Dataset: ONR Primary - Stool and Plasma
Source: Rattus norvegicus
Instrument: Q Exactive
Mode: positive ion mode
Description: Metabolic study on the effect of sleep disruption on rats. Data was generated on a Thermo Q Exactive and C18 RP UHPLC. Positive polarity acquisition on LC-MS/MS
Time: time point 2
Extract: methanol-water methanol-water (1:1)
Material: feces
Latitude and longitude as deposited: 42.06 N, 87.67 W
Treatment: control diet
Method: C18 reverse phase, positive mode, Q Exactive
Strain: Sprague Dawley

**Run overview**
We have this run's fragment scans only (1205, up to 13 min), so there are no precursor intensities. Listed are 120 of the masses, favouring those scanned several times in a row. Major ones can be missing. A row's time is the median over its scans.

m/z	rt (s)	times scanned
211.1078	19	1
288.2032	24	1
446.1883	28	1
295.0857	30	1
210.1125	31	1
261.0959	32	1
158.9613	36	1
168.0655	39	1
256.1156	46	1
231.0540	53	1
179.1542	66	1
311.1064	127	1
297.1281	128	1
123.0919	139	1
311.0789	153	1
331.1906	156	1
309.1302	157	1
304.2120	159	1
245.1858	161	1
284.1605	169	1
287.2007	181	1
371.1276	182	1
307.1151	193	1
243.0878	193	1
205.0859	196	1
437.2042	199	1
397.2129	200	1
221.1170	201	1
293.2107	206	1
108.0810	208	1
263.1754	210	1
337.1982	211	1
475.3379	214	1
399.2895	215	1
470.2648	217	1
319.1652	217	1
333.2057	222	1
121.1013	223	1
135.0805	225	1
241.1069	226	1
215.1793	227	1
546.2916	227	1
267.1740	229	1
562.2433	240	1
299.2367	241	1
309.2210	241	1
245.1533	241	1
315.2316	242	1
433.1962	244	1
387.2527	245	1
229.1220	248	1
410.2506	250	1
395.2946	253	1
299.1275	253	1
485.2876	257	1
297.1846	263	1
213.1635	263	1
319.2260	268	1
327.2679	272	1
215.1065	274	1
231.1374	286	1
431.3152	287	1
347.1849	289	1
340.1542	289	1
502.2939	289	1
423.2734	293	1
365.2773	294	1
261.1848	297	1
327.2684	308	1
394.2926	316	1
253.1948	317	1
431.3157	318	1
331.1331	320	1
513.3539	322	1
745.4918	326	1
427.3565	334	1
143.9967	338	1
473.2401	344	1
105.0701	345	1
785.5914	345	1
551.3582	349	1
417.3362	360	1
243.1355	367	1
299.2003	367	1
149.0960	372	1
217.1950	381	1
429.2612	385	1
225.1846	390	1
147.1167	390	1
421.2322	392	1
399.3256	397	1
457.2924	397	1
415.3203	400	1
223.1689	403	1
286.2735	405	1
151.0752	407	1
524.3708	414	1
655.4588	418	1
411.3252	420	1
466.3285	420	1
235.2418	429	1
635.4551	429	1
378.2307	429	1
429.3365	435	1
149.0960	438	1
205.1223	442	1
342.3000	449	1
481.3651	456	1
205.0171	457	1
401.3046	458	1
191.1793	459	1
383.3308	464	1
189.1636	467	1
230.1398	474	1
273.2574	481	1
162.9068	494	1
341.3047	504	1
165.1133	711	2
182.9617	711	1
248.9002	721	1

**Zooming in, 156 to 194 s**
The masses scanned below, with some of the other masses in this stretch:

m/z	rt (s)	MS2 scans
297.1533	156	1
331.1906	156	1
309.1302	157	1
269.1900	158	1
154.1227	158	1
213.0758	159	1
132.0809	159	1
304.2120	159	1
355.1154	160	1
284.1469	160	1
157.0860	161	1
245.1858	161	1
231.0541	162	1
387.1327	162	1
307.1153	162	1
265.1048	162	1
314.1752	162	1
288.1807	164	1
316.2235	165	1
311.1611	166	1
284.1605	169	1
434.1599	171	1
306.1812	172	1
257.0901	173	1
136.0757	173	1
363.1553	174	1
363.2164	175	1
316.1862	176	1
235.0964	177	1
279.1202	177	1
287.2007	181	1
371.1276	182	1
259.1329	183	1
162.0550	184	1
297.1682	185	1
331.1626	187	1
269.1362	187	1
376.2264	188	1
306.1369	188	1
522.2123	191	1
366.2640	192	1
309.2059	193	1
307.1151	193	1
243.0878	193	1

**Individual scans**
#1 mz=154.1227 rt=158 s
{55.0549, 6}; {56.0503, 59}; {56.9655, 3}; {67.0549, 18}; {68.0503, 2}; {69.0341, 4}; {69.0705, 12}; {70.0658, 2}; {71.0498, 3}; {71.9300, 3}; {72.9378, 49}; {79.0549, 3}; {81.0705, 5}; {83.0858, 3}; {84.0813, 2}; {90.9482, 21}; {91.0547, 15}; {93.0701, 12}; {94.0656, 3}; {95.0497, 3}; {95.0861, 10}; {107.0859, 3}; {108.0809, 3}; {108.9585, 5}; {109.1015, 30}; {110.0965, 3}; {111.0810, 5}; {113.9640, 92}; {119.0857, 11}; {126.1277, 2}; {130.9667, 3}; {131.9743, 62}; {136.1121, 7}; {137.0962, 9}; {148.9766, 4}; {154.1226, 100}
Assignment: Composition C9H16NO+; not identified further.

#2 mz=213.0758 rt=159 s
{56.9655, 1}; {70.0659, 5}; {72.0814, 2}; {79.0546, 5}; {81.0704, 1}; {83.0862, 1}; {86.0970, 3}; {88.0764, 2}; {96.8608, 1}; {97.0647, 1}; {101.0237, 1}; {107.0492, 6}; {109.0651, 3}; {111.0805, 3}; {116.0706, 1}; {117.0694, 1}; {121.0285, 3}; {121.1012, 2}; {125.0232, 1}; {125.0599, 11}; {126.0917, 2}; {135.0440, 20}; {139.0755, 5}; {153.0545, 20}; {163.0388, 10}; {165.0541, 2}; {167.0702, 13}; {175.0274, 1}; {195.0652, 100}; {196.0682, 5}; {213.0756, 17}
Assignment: Ion C10H13O5+, likely [M+H]+ of C10H12O5; structure open.
Peaks: 79.0546: C6H7+; 107.0492: C7H7O+; 125.0599: C7H9O2+ (C3H4O3 lost); 135.0440: C8H7O2+ (C2H6O3 lost); 139.0755: C8H11O2+ (C2H2O3 lost); 153.0545: C8H9O3+ (C2H4O2 lost); 163.0388: C9H7O3+; 167.0702: C9H11O3+ (CH2O2 lost); 195.0652: C10H11O4+ (H2O lost); 213.0756: precursor

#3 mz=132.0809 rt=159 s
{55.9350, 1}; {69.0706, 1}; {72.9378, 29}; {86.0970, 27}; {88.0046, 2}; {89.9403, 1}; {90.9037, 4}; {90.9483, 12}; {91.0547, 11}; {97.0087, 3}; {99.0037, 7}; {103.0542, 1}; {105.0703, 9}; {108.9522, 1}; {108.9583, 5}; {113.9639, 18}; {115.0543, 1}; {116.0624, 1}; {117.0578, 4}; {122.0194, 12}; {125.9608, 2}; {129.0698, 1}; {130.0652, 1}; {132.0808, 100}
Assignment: Best ion formula, uncertain: C9H10N+.

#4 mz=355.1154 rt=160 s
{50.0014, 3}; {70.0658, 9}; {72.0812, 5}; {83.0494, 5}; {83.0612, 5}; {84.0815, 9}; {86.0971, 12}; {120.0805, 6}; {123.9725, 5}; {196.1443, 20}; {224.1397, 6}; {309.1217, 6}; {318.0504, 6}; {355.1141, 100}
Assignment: Low-mass fragments fit 120.0805 C8H10N+, 86.0971 C5H12N+, 83.0494 C5H7O+, 72.0812 C4H10N+. Possible markers: 120.0805 (phenylalanine immonium), 86.0971 (leucine or isoleucine immonium). No confident formula. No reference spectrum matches.

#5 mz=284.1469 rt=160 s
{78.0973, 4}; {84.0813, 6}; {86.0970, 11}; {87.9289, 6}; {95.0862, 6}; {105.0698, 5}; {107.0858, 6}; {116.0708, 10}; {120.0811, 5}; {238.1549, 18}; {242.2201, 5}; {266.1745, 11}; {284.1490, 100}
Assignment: Low-mass fragments fit 120.0811 C8H10N+, 116.0708 C5H10NO2+, 107.0858 C8H11+, 105.0698 C8H9+, 95.0862 C7H11+, 86.0970 C5H12N+, 84.0813 C5H10N+. Possible markers: 120.0811 (phenylalanine immonium), 86.0970 (leucine or isoleucine immonium), 84.0813 (lysine or pipecolate immonium). No confident formula. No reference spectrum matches.

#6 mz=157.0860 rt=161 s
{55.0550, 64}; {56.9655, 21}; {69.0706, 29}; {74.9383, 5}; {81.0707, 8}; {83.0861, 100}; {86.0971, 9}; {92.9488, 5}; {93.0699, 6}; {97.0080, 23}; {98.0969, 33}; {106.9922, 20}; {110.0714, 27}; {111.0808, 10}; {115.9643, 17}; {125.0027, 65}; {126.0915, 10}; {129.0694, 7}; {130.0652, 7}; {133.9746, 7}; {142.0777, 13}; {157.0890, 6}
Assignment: Composition C8H13O3+; not identified further.

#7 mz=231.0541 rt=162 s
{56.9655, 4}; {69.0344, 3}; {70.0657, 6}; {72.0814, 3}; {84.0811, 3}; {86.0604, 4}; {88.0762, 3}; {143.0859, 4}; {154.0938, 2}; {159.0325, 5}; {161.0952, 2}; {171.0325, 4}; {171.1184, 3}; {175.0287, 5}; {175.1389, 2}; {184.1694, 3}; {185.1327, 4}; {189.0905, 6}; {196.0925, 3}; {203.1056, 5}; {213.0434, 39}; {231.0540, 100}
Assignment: Reads as metal adduct ion. A better scan would help confirm this.

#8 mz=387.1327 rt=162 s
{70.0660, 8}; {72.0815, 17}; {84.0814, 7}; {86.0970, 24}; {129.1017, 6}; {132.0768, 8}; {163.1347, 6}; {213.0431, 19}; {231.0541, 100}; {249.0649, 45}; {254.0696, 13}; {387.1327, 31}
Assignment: Low-mass fragments fit 86.0970 C5H12N+, 84.0814 C5H10N+. Possible markers: 86.0970 (leucine or isoleucine immonium). No confident formula. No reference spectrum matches.

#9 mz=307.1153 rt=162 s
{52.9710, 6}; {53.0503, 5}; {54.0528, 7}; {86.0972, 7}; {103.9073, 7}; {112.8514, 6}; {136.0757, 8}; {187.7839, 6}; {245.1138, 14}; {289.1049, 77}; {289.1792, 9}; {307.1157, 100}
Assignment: Composition C14H20NaO6+; not identified further. A better scan would help confirm this.
Peaks: 289.1049: C14H18NaO5+ (H2O lost); 307.1157: precursor

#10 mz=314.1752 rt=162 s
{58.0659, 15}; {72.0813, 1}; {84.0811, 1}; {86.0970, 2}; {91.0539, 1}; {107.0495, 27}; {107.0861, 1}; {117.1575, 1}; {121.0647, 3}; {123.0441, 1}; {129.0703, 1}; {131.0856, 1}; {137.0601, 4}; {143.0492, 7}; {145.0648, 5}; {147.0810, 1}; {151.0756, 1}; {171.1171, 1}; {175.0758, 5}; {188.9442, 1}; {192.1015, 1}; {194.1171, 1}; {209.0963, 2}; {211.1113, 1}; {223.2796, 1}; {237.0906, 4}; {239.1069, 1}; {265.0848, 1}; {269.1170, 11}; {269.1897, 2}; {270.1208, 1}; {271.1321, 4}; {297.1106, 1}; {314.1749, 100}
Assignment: [M]+ of C19H24NO3: Lotusine, COc1cc2c(cc1O)CC[N+](C)(C)C2Cc1ccc(O)cc1, or an isomer much like it. Class: Isoquinolines and derivatives.
Peaks: 58.0659: C3H8N+; 86.0970: C5H12N+; 107.0495: C7H7O+; 121.0647: C8H9O+; 137.0601: C8H9O2+; 143.0492: C10H7O+; 145.0648: C10H9O+; 151.0756: C9H11O2+; 175.0758: C11H11O2+; 194.1171: C11H16NO2+; 209.0963: C15H13O+; 211.1113: C15H15O+; 237.0906: C16H13O2+; 269.1170: C17H17O3+ (C2H7N lost); 314.1749: precursor
Candidates, with the chance of each: Lotusine, COc1cc2c(cc1O)CC[N+](C)(C)C2Cc1ccc(O)cc1 as [M]+ 0.27; Magnocurarine, COc1cc2c(cc1O)C(Cc1ccc([O-])cc1)[N+](C)(C)CC2 as [M]+ 0.12; Oblongine, COc1ccc2c(c1O)C(Cc1ccc(O)cc1)[N+](C)(C)CC2 as [M]+ 0.08; other 0.53

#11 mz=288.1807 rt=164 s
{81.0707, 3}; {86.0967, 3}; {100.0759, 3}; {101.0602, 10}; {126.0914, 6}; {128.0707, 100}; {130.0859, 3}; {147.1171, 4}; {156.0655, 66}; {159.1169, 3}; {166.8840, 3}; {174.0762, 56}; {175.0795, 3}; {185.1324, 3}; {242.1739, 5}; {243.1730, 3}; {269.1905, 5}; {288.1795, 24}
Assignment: Ion C14H26NO5+, likely [M+H]+ of C14H25NO5; structure open. Class: Carboxylic acids and derivatives.
Peaks: 101.0602: C5H9O2+; 126.0914: C7H12NO+; 128.0707: C6H10NO2+; 156.0655: C7H10NO3+; 174.0762: C7H12NO4+; 288.1795: precursor

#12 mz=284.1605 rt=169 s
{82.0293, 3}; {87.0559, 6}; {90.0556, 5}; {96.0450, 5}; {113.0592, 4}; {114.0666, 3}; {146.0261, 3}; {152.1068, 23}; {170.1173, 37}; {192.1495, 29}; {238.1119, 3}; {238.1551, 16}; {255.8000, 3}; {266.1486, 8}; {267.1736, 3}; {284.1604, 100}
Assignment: Formula only (level 4): C13H21N3O4, [M+H]+.
Peaks: 82.0293: C4H4NO+; 87.0559: C3H7N2O+; 90.0556: C3H8NO2+; 96.0450: C5H6NO+; 113.0592: C6H9O2+; 114.0666: C4H8N3O+; 152.1068: C9H14NO+; 170.1173: C9H16NO2+; 192.1495: C11H18N3+ (C2H4O4 lost); 238.1551: C12H20N3O2+ (CH2O2 lost); 284.1604: precursor

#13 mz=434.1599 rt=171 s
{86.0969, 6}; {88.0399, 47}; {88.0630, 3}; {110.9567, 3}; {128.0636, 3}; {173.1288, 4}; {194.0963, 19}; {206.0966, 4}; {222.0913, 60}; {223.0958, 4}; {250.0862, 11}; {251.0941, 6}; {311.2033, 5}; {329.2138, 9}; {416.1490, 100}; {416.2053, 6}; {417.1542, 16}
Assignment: Best ion formula, uncertain: C25H24NO6+.
Peaks: 86.0969: C5H12N+; 88.0399: C3H6NO2+; 194.0963: C14H12N+; 222.0913: C15H12NO+; 250.0862: C16H12NO2+; 416.1490: C25H22NO5+ (H2O lost)
Candidates for C25H23NO6 [M+H]+, with the chance of each: CC1=CC(=C(c2ccc(N(C)C)cc2)c2cc(C)c(O)c(C(=O)O)c2)C=C(C(=O)O)C1=O 0.12; other 0.88

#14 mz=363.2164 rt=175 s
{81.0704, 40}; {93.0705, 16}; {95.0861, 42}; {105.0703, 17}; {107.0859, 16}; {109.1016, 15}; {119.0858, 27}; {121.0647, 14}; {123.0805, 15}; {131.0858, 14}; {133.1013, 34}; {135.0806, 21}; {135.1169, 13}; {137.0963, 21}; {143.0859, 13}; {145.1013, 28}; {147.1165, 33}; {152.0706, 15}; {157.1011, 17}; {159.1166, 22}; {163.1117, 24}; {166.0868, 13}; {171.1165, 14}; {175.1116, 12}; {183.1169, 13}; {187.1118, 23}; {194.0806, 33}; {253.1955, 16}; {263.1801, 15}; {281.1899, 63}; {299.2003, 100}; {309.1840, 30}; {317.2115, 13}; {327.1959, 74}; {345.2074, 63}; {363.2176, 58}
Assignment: Ion C21H31O5+, likely [M+H]+ of C21H30O5; structure open.
Peaks: 81.0704: C6H9+; 93.0705: C7H9+; 95.0861: C7H11+; 105.0703: C8H9+; 107.0859: C8H11+; 109.1016: C8H13+; 119.0858: C9H11+; 121.0647: C8H9O+; 123.0805: C8H11O+; 131.0858: C10H11+; 133.1013: C10H13+; 135.0806: C9H11O+; 135.1169: C10H15+; 137.0963: C9H13O+; 143.0859: C11H11+; 145.1013: C11H13+; 147.1165: C11H15+; 157.1011: C12H13+; 159.1166: C12H15+; 163.1117: C11H15O+; 171.1165: C13H15+; 175.1116: C12H15O+; 183.1169: C14H15+; 187.1118: C13H15O+; 253.1955: C19H25+; 263.1801: C20H23+; 281.1899: C20H25O+; 299.2003: C20H27O2+ (CH2O2 + H2O lost); 317.2115: C20H29O3+ (CH2O2 lost); 327.1959: C21H27O3+ (2 H2O lost); 345.2074: C21H29O4+ (H2O lost); 363.2176: precursor

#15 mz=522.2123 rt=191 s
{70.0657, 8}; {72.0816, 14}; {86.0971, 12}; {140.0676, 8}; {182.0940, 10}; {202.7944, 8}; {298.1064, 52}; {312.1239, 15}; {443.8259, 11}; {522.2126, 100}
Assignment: Low-mass fragments fit 86.0971 C5H12N+, 70.0657 C4H8N+. Possible markers: 86.0971 (leucine or isoleucine immonium), 70.0657 (proline immonium). No confident formula. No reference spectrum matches.

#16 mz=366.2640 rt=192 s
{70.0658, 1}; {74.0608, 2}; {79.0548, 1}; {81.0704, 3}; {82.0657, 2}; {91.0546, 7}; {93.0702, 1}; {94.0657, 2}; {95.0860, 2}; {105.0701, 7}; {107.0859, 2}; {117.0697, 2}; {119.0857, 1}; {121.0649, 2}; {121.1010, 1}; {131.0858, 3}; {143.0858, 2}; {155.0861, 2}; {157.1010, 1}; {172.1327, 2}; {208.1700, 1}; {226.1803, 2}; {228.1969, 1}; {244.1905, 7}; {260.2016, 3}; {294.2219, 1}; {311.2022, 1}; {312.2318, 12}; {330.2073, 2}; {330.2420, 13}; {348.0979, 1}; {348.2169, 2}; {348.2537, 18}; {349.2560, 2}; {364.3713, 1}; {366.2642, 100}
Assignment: Ion C21H36NO4+, likely [M+H]+ of C21H35NO4; structure open.
Peaks: 70.0658: C4H8N+; 74.0608: C3H8NO+; 79.0548: C6H7+; 81.0704: C6H9+; 82.0657: C5H8N+; 91.0546: C7H7+; 93.0702: C7H9+; 94.0657: C6H8N+; 95.0860: C7H11+; 105.0701: C8H9+; 107.0859: C8H11+; 117.0697: C9H9+; 119.0857: C9H11+; 121.0649: C8H9O+; 121.1010: C9H13+; 131.0858: C10H11+; 143.0858: C11H11+; 155.0861: C12H11+; 157.1010: C12H13+; 172.1327: C9H18NO2+; 208.1700: C13H22NO+; 226.1803: C13H24NO2+; 228.1969: C13H26NO2+; 244.1905: C13H26NO3+; 260.2016: C17H26NO+; 294.2219: C21H28N+; 312.2318: C21H30NO+ (3 H2O lost); 348.2537: C21H34NO3+ (H2O lost); 366.2642: precursor

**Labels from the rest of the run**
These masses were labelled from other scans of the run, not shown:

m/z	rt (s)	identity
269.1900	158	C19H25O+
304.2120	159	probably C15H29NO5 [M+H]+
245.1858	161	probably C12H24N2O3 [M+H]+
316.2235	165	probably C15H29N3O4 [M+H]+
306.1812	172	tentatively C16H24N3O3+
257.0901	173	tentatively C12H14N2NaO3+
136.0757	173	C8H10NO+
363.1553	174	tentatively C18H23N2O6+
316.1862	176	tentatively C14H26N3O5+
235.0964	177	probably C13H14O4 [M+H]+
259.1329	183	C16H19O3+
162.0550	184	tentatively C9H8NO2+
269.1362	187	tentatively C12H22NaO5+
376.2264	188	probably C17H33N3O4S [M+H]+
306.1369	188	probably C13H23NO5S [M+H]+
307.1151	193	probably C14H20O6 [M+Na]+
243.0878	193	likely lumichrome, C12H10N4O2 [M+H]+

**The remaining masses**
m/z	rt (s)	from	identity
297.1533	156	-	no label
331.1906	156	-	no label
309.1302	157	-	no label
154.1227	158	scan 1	probably C9H16NO+
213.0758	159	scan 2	probably C10H12O5 [M+H]+
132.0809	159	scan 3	tentatively C9H10N+
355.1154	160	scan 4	no label
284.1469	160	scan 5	no label
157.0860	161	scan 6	probably C8H13O3+
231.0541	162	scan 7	probably a metal adduct ion
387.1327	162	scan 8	no label
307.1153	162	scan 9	probably C14H20NaO6+
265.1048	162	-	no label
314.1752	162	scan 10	Lotusine or an isomer, C19H24NO3 [M]+
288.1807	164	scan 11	probably C14H25NO5 [M+H]+
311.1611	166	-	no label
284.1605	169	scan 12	probably C13H21N3O4 [M+H]+
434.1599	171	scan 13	tentatively C25H24NO6+
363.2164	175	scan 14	probably C21H30O5 [M+H]+
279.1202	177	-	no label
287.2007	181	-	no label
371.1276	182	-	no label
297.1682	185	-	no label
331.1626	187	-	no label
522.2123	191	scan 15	no label
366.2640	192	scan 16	probably C21H35NO4 [M+H]+
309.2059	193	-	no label